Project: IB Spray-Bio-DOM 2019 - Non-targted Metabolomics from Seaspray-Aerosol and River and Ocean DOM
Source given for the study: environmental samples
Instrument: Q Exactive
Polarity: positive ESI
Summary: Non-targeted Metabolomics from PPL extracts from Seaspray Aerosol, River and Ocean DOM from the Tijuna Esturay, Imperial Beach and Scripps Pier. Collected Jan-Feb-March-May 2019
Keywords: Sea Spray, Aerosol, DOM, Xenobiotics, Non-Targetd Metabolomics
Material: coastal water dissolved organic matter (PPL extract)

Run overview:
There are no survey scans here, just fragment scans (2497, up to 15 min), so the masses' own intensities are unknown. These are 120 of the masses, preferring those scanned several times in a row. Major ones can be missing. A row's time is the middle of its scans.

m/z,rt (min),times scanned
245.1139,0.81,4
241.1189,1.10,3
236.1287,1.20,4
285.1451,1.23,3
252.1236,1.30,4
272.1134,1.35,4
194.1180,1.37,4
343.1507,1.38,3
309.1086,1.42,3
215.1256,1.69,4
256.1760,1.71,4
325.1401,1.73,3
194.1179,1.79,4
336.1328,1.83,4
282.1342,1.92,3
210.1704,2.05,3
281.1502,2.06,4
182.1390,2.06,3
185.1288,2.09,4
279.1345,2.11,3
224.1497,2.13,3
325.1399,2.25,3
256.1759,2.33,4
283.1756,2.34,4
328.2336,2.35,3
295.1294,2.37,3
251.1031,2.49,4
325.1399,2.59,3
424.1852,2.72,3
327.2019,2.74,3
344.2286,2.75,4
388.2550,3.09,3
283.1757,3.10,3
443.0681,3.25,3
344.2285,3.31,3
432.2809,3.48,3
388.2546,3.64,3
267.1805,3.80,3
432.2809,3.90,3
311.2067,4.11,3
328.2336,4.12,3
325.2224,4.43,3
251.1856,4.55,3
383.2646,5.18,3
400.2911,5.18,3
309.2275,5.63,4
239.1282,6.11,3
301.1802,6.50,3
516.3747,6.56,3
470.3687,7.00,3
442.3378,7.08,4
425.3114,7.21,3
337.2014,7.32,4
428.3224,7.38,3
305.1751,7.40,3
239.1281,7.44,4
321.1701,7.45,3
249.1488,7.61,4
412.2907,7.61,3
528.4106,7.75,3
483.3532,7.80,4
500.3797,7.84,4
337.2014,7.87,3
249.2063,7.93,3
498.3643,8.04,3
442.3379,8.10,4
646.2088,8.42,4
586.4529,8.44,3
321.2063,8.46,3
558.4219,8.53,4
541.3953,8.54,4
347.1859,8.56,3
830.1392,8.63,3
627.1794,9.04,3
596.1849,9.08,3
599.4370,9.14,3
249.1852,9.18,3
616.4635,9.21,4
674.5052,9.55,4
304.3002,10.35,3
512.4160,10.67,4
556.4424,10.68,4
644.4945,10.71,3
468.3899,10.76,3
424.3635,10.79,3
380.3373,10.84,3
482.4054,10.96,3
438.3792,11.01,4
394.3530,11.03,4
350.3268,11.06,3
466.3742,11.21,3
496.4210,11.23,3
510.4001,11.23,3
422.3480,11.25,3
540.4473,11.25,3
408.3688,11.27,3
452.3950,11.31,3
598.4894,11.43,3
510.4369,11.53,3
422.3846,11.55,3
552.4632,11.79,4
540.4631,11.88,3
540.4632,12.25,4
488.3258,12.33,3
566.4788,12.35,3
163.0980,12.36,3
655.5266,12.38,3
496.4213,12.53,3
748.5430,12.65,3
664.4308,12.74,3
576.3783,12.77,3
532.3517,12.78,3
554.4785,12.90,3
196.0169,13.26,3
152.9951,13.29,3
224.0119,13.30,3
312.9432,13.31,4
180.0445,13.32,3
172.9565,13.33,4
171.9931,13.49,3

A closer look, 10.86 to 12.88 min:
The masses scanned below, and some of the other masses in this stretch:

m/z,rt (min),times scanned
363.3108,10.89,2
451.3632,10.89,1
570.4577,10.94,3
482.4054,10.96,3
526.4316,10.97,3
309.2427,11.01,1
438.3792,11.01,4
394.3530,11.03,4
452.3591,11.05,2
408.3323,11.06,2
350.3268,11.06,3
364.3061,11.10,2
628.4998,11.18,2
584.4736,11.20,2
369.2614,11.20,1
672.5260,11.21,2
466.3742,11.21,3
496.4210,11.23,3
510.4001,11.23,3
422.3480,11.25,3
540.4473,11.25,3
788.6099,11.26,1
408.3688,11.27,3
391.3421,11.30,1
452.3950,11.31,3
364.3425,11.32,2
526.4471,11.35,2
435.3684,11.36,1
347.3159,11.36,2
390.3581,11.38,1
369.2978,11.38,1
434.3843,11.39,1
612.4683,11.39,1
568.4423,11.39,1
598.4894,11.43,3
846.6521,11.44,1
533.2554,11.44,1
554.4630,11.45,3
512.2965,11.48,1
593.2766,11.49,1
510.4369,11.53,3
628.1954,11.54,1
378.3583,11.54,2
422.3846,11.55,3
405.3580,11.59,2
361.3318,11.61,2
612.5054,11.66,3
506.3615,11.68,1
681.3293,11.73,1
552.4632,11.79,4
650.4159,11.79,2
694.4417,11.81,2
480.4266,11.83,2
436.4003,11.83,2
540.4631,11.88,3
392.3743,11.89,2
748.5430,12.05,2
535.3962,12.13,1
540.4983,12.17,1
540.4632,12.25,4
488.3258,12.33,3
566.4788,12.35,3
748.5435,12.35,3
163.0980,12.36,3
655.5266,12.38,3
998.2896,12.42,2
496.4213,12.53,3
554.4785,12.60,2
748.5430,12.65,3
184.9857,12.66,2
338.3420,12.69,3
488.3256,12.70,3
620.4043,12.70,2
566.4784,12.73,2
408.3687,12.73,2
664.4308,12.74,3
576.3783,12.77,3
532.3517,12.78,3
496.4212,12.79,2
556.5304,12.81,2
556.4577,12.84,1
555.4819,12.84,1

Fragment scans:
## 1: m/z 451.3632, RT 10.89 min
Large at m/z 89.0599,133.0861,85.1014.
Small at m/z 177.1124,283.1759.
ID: Tentatively Hexaethylene glycol monododecyl ether, CCCCCCCCCCCCOCCOCCOCCOCCOCCOCCO or a related isomer (C24H50O7, [M+H]+).
Annotated peaks: 85.1014: C6H13+ | 283.1759: C12H27O7+ loss of C12H24

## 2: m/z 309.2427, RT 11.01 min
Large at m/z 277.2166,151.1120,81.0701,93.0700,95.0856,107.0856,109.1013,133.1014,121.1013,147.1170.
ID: Probably FA 18:3;O methyl ester, C19H32O3, as [M+H]+.
Annotated peaks: 81.0701: C6H9+ | 93.0700: C7H9+ | 95.0856: C7H11+ | 107.0856: C8H11+ | 109.1013: C8H13+ | 121.1013: C9H13+ loss of C10H20O3 | 133.1014: C10H13+ loss of C9H20O3 | 147.1170: C11H15+ loss of C8H18O3 | 151.1120: C10H15O+ loss of C9H18O2 | 277.2166: C18H29O2+ loss of CH4O

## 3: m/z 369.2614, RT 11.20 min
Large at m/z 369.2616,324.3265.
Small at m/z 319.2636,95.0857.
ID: Composition C19H38NaO5+; not identified further. Another ion of the same compound would help confirm this.

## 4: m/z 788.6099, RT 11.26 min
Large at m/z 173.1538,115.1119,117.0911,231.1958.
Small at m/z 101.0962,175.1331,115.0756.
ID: Likely formula C40H82O13 ([M+NH4]+, ion C40H86NO13+).
Possible structures for C40H82O13 [M+NH4]+ (probability): 0.49 CCCCOCC(C)OCC(C)OCC(C)OCC(C)OCC(C)OCC(C)OCC(C)OCC(C)OCC(C)OCC(C)OCC(C)OCC(C)O | 0.15 CCCCOC(C)COC(C)COC(C)COC(C)COC(C)COC(C)COC(C)COC(C)COC(C)COC(C)COC(C)COC(C)CO | 0.36 other
Annotated peaks: 101.0962: C6H13O+ | 115.0756: C6H11O2+ | 115.1119: C7H15O+ | 117.0911: C6H13O2+ | 173.1538: C10H21O2+ | 175.1331: C9H19O3+ | 231.1958: C13H27O3+

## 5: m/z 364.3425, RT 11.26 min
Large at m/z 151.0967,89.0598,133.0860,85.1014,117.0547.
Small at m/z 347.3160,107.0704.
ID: Tentatively 2-[2-(2-tetradecoxyethoxy)ethoxy]ethanol, CCCCCCCCCCCCCCOCCOCCOCCO or a related isomer (C20H42O4, [M+NH4]+).
Possible structures for C20H42O4 [M+NH4]+ (probability): 0.45 2-[2-(2-tetradecoxyethoxy)ethoxy]ethanol, CCCCCCCCCCCCCCOCCOCCOCCO | 0.55 other
Annotated peaks: 85.1014: C6H13+ | 107.0704: C4H11O3+ | 117.0547: C5H9O3+ | 151.0967: C6H15O4+ | 347.3160: C20H43O4+ loss of NH3

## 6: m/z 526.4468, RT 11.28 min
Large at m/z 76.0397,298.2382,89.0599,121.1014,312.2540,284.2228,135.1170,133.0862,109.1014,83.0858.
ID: Likely formula C31H59NO5 ([M+H]+, ion C31H60NO5+).
Possible structures for C31H59NO5 [M+H]+ (probability): 0.07 2-(8-tetradecanoyloxypentadecanoylamino)acetic acid, CCCCCCCCCCCCCC(=O)OC(CCCCCCC)CCCCCCC(=O)NCC(=O)O | 0.03 CC(C)CCCCCCCCCCC(=O)OC(CCCCCCCCCC(C)C)CC(=O)NCC(=O)O (in silico) | 0.90 other
Annotated peaks: 76.0397: C2H6NO2+ | 83.0858: C6H11+ | 109.1014: C8H13+ | 121.1014: C9H13+ | 135.1170: C10H15+ | 284.2228: C16H30NO3+ | 298.2382: C17H32NO3+ | 312.2540: C18H34NO3+

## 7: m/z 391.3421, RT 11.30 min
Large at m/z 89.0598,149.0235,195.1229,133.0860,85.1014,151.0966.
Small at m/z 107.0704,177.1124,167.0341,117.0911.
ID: Likely 2-[2-[2-(2-tetradecoxyethoxy)ethoxy]ethoxy]ethanol, CCCCCCCCCCCCCCOCCOCCOCCOCCO or a close isomer (C22H46O5, [M+H]+). Likely class: Organooxygen compounds.
Annotated peaks: 85.1014: C6H13+ | 107.0704: C4H11O3+ | 117.0911: C6H13O2+ | 151.0966: C6H15O4+ | 195.1229: C8H19O5+ loss of C14H28

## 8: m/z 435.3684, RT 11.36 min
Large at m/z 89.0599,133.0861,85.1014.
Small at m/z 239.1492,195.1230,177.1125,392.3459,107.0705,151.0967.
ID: Tentatively CCCCCCCCCCCCCCOCCOCCOCCOCCOCCO or a related isomer (C24H50O6, [M+H]+).
Annotated peaks: 85.1014: C6H13+ | 107.0705: C4H11O3+ | 151.0967: C6H15O4+ | 195.1230: C8H19O5+ | 239.1492: C10H23O6+ loss of C14H28

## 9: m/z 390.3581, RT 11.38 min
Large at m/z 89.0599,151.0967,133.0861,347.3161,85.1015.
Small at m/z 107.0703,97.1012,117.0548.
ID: Tentative composition C22H48NO4+.
Annotated peaks: 85.1015: C6H13+ | 97.1012: C7H13+ | 107.0703: C4H11O3+ | 117.0548: C5H9O3+ | 151.0967: C6H15O4+ | 347.3161: C20H43O4+ loss of C2H5N

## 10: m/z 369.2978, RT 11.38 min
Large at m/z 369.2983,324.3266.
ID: Appears at about the same time as scan 5, and the two masses fit one molecule, C20H42O4, as [M+NH4]+ there and [M+Na]+ here. The ion is then C20H42NaO4+.

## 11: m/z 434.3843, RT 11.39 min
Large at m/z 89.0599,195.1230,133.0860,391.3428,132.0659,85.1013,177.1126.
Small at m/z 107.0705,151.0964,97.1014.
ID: Likely formula C24H51NO5 ([M+H]+, ion C24H52NO5+).
Possible structures for C24H51NO5 [M+H]+ (probability): 0.15 CCCCCCCCCCCCCCOCCOCCOCCOCCOCCN (in silico) | 0.85 other
Annotated peaks: 85.1013: C6H13+ | 97.1014: C7H13+ | 107.0705: C4H11O3+ | 132.0659: C5H10NO3+ | 151.0964: C6H15O4+ | 195.1230: C8H19O5+ | 391.3428: C22H47O5+ loss of C2H5N

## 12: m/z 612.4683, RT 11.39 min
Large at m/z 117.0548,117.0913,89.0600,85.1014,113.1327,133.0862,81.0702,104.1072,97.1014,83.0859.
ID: Likely formula C31H62O10 ([M+NH4]+, ion C31H66NO10+). A better scan would help confirm this.
Annotated peaks: 81.0702: C6H9+ | 83.0859: C6H11+ | 85.1014: C6H13+ | 89.0600: C4H9O2+ | 97.1014: C7H13+ | 113.1327: C8H17+ | 117.0548: C5H9O3+ | 117.0913: C6H13O2+ | 133.0862: C6H13O3+

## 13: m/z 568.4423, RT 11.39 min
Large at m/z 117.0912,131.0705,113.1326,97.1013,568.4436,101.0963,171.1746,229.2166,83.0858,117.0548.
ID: Tentatively CCCCCCCCCCCCCCCOCCOCCOCCOCCOCCOCCOCC(=O)O or a related isomer (C29H58O9, [M+NH4]+). A better scan would help confirm this.
Annotated peaks: 83.0858: C6H11+ | 97.1013: C7H13+ | 101.0963: C6H13O+ | 113.1326: C8H17+ | 117.0548: C5H9O3+ | 117.0912: C6H13O2+ | 131.0705: C6H11O3+ | 171.1746: C11H23O+ | 229.2166: C14H29O2+ | 568.4436: C29H62NO9+ precursor

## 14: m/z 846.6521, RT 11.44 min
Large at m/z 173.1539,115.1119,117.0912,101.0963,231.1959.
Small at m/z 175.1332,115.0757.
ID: Likely formula C43H88O14 ([M+NH4]+, ion C43H92NO14+). Likely class: Organooxygen compounds.
Possible structures for C43H88O14 [M+NH4]+ (probability): 0.17 CCCCOCC(C)OCC(C)OCC(C)OCC(C)OCC(C)OCC(C)OCC(C)OCC(C)OCC(C)OCC(C)OCC(C)OCC(C)OCC(C)O (in silico) | 0.09 CCCCOC(C)COC(C)COC(C)COC(C)COC(C)COC(C)COC(C)COC(C)COC(C)COC(C)COC(C)COC(C)COC(C)CO | 0.74 other
Annotated peaks: 101.0963: C6H13O+ | 115.0757: C6H11O2+ | 115.1119: C7H15O+ | 117.0912: C6H13O2+ | 173.1539: C10H21O2+ | 175.1332: C9H19O3+ | 231.1959: C13H27O3+

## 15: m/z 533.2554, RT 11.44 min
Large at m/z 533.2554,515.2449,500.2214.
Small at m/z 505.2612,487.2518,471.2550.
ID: Likely formula C33H32N4O3 ([M+H]+, ion C33H33N4O3+). Likely class: Tetrapyrroles and derivatives.
Annotated peaks: 471.2550: C32H31N4+ loss of CH2O3 | 500.2214: C32H28N4O2+• | 505.2612: C32H33N4O2+ loss of CO | 515.2449: C33H31N4O2+ loss of H2O | 533.2554: C33H33N4O3+ precursor

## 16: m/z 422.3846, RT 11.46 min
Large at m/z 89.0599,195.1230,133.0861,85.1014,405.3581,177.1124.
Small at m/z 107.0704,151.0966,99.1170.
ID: Tentatively 2-[2-[2-(2-pentadecoxyethoxy)ethoxy]ethoxy]ethanol, CCCCCCCCCCCCCCCOCCOCCOCCOCCO or a related isomer (C23H48O5, [M+NH4]+). Likely class: Organooxygen compounds.
Annotated peaks: 85.1014: C6H13+ | 99.1170: C7H15+ | 107.0704: C4H11O3+ | 151.0966: C6H15O4+ | 195.1230: C8H19O5+ | 405.3581: C23H49O5+ loss of NH3

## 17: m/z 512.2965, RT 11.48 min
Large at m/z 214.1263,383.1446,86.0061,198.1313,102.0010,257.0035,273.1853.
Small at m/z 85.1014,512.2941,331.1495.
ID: By mass alone: 85.1014 C6H13+. Formula candidates: C27H47NO4PS+, score 0.10.

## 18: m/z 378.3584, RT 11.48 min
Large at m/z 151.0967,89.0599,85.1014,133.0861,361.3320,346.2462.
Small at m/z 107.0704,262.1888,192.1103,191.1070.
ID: Tentatively 2-[2-(2-pentadecoxyethoxy)ethoxy]ethanol, CCCCCCCCCCCCCCCOCCOCCOCCO or a related isomer (C21H44O4, [M+NH4]+). Likely class: Organooxygen compounds.
Annotated peaks: 85.1014: C6H13+ | 107.0704: C4H11O3+ | 151.0967: C6H15O4+ | 361.3320: C21H45O4+ loss of NH3

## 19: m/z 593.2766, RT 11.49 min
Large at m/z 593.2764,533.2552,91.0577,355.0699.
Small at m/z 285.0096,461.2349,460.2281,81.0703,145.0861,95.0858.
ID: Mass differences fit C2H4O2 to 533.2552, C5H8O4 to 461.2349. By mass alone: 145.0861 C7H13O3+, 95.0858 C7H11+, 81.0703 C6H9+.

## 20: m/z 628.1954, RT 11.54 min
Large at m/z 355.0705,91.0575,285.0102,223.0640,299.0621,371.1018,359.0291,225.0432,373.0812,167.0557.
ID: Reads as siloxane background ion.

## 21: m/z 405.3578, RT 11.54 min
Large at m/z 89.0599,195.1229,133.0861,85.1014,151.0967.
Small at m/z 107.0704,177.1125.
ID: Appears at about the same time as scan 16, and together they fit one molecule, C23H48O5, as [M+NH4]+ there and [M+H]+ here. Tentatively 2-[2-[2-(2-pentadecoxyethoxy)ethoxy]ethoxy]ethanol, CCCCCCCCCCCCCCCOCCOCCOCCOCCO or a related isomer (C23H48O5, [M+H]+). Likely class: Organooxygen compounds.
Annotated peaks: 85.1014: C6H13+ | 107.0704: C4H11O3+ | 151.0967: C6H15O4+ | 195.1229: C8H19O5+

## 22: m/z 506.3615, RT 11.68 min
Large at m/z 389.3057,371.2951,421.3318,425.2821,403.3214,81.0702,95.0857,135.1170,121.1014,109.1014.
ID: Formula candidates: C26H53NO6P+, score 0.80. Top candidate: [M+H]+ of C26H52NO6P. Assuming C26H53NO6P+: assigned product ions: 425.2821 C24H42O4P+, 403.3214 C26H43O3+, 389.3057 C25H41O3+, 371.2951 C25H39O2+, 135.1170 C10H15+, 121.1014 C9H13+, 109.1014 C8H13+, 95.0857 C7H11+, 81.0702 C6H9+.

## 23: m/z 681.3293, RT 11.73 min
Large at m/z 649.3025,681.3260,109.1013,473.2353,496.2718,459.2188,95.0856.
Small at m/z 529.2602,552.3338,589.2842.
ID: Likely formula C39H44N4O7 ([M+H]+, ion C39H45N4O7+).
Annotated peaks: 95.0856: C7H11+ | 109.1013: C8H13+ | 459.2188: C30H27N4O+ | 496.2718: C32H36N2O3+• | 649.3025: C38H41N4O6+ loss of CH4O | 681.3260: C39H45N4O7+ precursor

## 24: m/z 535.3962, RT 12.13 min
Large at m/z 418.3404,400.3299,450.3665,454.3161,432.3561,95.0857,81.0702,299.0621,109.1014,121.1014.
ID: Tentative composition C29H57ClNO5+. The selected precursor is its M+1 isotope peak.

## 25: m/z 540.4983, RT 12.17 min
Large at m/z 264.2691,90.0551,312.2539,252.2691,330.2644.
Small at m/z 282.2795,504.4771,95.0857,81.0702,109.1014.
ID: Composition C33H66NO4+; not identified further. A better scan would help confirm this.
Annotated peaks: 81.0702: C6H9+ | 90.0551: C3H8NO2+ | 95.0857: C7H11+ | 109.1014: C8H13+ | 252.2691: C17H34N+ | 264.2691: C18H34N+ | 282.2795: C18H36NO+ | 312.2539: C18H34NO3+ | 330.2644: C18H36NO4+ | 504.4771: C33H62NO2+ loss of 2 H2O

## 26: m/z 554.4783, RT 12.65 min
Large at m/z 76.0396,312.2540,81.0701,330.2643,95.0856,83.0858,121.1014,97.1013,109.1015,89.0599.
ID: Likely formula C33H63NO5 ([M+H]+, ion C33H64NO5+). Likely class: Carboxylic acids and derivatives.
Possible structures for C33H63NO5 [M+H]+ (probability): 0.10 Topostin B-553, CCCCCCCCCCCCCC(CC(=O)NCC(=O)O)OC(=O)CCCCCCCCCCCC(C)C | 0.05 CC(C)CCCCCCCCCCCC(=O)OC(CCCCCCCCCCC(C)C)CC(=O)NCC(=O)O | 0.85 other
Annotated peaks: 76.0396: C2H6NO2+ | 81.0701: C6H9+ | 83.0858: C6H11+ | 95.0856: C7H11+ | 97.1013: C7H13+ | 109.1015: C8H13+ | 121.1014: C9H13+ | 312.2540: C18H34NO3+ | 330.2643: C18H36NO4+

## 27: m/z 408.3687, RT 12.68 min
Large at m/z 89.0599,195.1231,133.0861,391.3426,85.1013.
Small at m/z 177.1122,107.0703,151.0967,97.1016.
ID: Tentatively 2-[2-[2-(2-tetradecoxyethoxy)ethoxy]ethoxy]ethanol, CCCCCCCCCCCCCCOCCOCCOCCOCCO or a related isomer (C22H46O5, [M+NH4]+).
Possible structures for C22H46O5 [M+NH4]+ (probability): 0.40 2-[2-[2-(2-tetradecoxyethoxy)ethoxy]ethoxy]ethanol, CCCCCCCCCCCCCCOCCOCCOCCOCCO | 0.60 other
Annotated peaks: 85.1013: C6H13+ | 97.1016: C7H13+ | 107.0703: C4H11O3+ | 151.0967: C6H15O4+ | 195.1231: C8H19O5+ | 391.3426: C22H47O5+ loss of NH3

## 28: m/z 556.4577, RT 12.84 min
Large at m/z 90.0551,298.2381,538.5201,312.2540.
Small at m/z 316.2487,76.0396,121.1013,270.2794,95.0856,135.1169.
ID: Likely formula C32H61NO6 ([M+H]+, ion C32H62NO6+). Likely class: Carboxylic acids and derivatives.
Annotated peaks: 76.0396: C2H6NO2+ | 90.0551: C3H8NO2+ | 95.0856: C7H11+ | 121.1013: C9H13+ | 135.1169: C10H15+ | 270.2794: C17H36NO+ | 298.2381: C17H32NO3+ | 312.2540: C18H34NO3+ | 316.2487: C17H34NO4+

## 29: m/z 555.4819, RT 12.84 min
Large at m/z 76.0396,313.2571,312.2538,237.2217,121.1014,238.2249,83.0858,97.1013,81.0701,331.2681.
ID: Tentatively CC(C)CCCCCCCCCCCC(=O)OC(CCCCCCCCCCC(C)C)CC(=O)NCC(=O)O or a related isomer (C33H63NO5, [M+H]+). The selected precursor is its M+1 isotope peak.

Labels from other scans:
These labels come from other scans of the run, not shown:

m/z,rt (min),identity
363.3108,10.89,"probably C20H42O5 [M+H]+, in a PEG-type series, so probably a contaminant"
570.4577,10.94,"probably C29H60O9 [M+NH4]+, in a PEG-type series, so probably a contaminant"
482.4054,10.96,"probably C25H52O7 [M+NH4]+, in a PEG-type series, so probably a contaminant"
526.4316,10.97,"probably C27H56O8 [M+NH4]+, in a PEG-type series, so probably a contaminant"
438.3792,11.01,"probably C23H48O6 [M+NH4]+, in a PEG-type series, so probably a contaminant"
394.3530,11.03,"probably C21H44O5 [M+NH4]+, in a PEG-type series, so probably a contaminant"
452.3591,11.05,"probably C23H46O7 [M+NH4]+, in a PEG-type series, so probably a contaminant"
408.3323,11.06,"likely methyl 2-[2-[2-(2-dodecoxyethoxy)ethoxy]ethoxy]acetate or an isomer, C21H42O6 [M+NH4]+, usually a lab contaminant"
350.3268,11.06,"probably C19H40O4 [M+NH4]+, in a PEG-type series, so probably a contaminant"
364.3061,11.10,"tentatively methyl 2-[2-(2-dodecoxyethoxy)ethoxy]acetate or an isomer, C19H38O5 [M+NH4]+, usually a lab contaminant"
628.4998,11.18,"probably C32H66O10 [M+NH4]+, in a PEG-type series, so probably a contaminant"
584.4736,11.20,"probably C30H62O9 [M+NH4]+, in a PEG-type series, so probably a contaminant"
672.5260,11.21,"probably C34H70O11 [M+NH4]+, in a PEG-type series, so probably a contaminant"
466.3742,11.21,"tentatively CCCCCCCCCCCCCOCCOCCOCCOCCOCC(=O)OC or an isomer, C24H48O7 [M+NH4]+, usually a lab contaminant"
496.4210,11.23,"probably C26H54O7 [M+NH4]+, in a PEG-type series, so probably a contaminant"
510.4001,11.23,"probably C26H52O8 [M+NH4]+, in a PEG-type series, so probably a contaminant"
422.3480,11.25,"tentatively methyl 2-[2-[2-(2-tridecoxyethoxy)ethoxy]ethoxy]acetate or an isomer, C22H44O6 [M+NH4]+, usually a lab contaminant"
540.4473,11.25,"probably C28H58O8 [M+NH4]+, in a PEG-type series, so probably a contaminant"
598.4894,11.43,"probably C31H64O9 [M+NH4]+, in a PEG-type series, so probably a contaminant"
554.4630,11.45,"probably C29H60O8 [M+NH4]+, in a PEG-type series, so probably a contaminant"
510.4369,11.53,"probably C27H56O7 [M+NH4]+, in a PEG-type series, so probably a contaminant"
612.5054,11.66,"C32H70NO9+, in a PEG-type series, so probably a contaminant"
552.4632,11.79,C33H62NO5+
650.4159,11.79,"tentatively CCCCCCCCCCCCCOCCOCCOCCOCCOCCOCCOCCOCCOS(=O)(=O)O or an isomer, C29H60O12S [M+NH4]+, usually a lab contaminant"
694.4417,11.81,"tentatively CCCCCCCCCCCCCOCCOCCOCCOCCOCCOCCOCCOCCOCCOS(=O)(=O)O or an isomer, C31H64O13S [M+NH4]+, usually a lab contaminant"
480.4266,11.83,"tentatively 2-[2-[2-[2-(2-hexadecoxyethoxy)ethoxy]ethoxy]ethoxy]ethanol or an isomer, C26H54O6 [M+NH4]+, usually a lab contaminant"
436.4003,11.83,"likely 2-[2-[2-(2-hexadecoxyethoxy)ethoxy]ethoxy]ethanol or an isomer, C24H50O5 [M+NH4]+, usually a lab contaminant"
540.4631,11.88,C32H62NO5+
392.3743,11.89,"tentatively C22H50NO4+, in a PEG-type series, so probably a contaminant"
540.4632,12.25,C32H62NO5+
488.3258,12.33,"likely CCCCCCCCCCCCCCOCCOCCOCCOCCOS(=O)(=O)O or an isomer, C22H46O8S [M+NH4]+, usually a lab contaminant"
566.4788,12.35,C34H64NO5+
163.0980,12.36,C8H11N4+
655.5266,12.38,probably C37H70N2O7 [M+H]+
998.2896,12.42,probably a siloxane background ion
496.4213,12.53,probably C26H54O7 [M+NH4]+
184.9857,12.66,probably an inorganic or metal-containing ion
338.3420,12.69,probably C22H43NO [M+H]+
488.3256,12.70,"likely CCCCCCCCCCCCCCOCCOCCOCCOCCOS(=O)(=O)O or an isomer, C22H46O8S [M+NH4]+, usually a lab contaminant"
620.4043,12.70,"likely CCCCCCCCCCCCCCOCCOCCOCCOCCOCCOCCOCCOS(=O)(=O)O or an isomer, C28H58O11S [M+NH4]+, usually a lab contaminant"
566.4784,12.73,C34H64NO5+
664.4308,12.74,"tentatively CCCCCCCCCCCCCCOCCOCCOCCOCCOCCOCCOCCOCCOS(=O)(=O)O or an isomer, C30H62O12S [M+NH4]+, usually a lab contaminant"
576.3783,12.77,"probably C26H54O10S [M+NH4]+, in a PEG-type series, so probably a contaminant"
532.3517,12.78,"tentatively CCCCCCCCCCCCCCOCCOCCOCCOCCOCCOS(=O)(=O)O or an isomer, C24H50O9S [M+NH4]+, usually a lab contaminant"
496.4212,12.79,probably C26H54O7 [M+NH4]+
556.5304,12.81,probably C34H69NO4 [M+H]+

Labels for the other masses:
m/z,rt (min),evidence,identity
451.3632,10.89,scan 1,"tentatively Hexaethylene glycol monododecyl ether or an isomer, C24H50O7 [M+H]+, usually a lab contaminant"
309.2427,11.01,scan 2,"likely FA 18:3;O methyl ester, C19H32O3 [M+H]+"
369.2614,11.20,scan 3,probably C19H38NaO5+
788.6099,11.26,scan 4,probably C40H82O13 [M+NH4]+
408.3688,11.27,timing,"probably [M+NH4]+ of the molecule that gives 391.3421 (C22H46O5), usually a lab contaminant"
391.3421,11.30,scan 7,"likely 2-[2-[2-(2-tetradecoxyethoxy)ethoxy]ethoxy]ethanol or an isomer, C22H46O5 [M+H]+, usually a lab contaminant"
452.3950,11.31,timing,"probably [M+NH4]+ of the molecule that gives 435.3684 (tentatively CCCCCCCCCCCCCCOCCOCCOCCOCCOCCO or an isomer), usually a lab contaminant"
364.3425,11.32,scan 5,"tentatively 2-[2-(2-tetradecoxyethoxy)ethoxy]ethanol or an isomer, C20H42O4 [M+NH4]+, usually a lab contaminant"
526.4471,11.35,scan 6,probably C31H59NO5 [M+H]+
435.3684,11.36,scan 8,"tentatively CCCCCCCCCCCCCCOCCOCCOCCOCCOCCO or an isomer, C24H50O6 [M+H]+, usually a lab contaminant"
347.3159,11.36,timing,"probably [M+H]+ of the molecule that gives 364.3425 (tentatively 2-[2-(2-tetradecoxyethoxy)ethoxy]ethanol or an isomer), usually a lab contaminant"
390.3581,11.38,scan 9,tentatively C22H48NO4+
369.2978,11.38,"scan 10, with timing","probably [M+Na]+ of the molecule that gives 364.3425 (tentatively 2-[2-(2-tetradecoxyethoxy)ethoxy]ethanol or an isomer), usually a lab contaminant"
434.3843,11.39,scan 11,probably C24H51NO5 [M+H]+
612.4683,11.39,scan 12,"probably C31H62O10 [M+NH4]+, in a PEG-type series, so probably a contaminant"
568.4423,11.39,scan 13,"tentatively CCCCCCCCCCCCCCCOCCOCCOCCOCCOCCOCCOCC(=O)O or an isomer, C29H58O9 [M+NH4]+, usually a lab contaminant"
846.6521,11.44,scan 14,probably C43H88O14 [M+NH4]+
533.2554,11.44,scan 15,probably C33H32N4O3 [M+H]+
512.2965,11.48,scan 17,not assigned
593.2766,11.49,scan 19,not assigned
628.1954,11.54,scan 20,probably a siloxane background ion
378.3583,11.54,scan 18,"tentatively 2-[2-(2-pentadecoxyethoxy)ethoxy]ethanol or an isomer, C21H44O4 [M+NH4]+, usually a lab contaminant"
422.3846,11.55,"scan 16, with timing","probably [M+NH4]+ of the molecule that gives 405.3580 (C23H48O5), usually a lab contaminant"
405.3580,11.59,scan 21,"tentatively 2-[2-[2-(2-pentadecoxyethoxy)ethoxy]ethoxy]ethanol or an isomer, C23H48O5 [M+H]+, usually a lab contaminant"
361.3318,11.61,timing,"probably [M+H]+ of the molecule that gives 378.3583 (tentatively 2-[2-(2-pentadecoxyethoxy)ethoxy]ethanol or an isomer), usually a lab contaminant"
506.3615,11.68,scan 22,not assigned
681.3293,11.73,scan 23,probably C39H44N4O7 [M+H]+
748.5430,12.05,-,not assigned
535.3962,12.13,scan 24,perhaps an isotope peak of C29H57ClNO5+
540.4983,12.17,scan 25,probably C33H66NO4+
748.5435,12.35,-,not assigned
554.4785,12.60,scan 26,probably C33H63NO5 [M+H]+
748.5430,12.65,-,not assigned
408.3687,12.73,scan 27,"tentatively 2-[2-[2-(2-tetradecoxyethoxy)ethoxy]ethoxy]ethanol or an isomer, C22H46O5 [M+NH4]+, usually a lab contaminant"
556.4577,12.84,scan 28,probably C32H61NO6 [M+H]+
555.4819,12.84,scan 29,perhaps an isotope peak of C33H64NO5+

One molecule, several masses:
- At 11.30 min, 2 masses probably come from one molecule, likely 2-[2-[2-(2-tetradecoxyethoxy)ethoxy]ethoxy]ethanol or an isomer (C22H46O5), usually a lab contaminant: 391.3421 [M+H]+ and 408.3688 [M+NH4]+.
- At 11.32 min, 3 masses probably come from one molecule, tentatively 2-[2-(2-tetradecoxyethoxy)ethoxy]ethanol or an isomer (C20H42O4), usually a lab contaminant: 364.3425 [M+NH4]+, 347.3159 [M+H]+ and 369.2978 [M+Na]+.
- At 11.36 min, 2 masses probably come from one molecule, tentatively CCCCCCCCCCCCCCOCCOCCOCCOCCOCCO or an isomer (C24H50O6), usually a lab contaminant: 435.3684 [M+H]+ and 452.3950 [M+NH4]+.
- At 11.54 min, 2 masses probably come from one molecule, tentatively 2-[2-(2-pentadecoxyethoxy)ethoxy]ethanol or an isomer (C21H44O4), usually a lab contaminant: 378.3583 [M+NH4]+ and 361.3318 [M+H]+.
- At 11.59 min, 2 masses probably come from one molecule, tentatively 2-[2-[2-(2-pentadecoxyethoxy)ethoxy]ethoxy]ethanol or an isomer (C23H48O5), usually a lab contaminant: 405.3580 [M+H]+ and 422.3846 [M+NH4]+.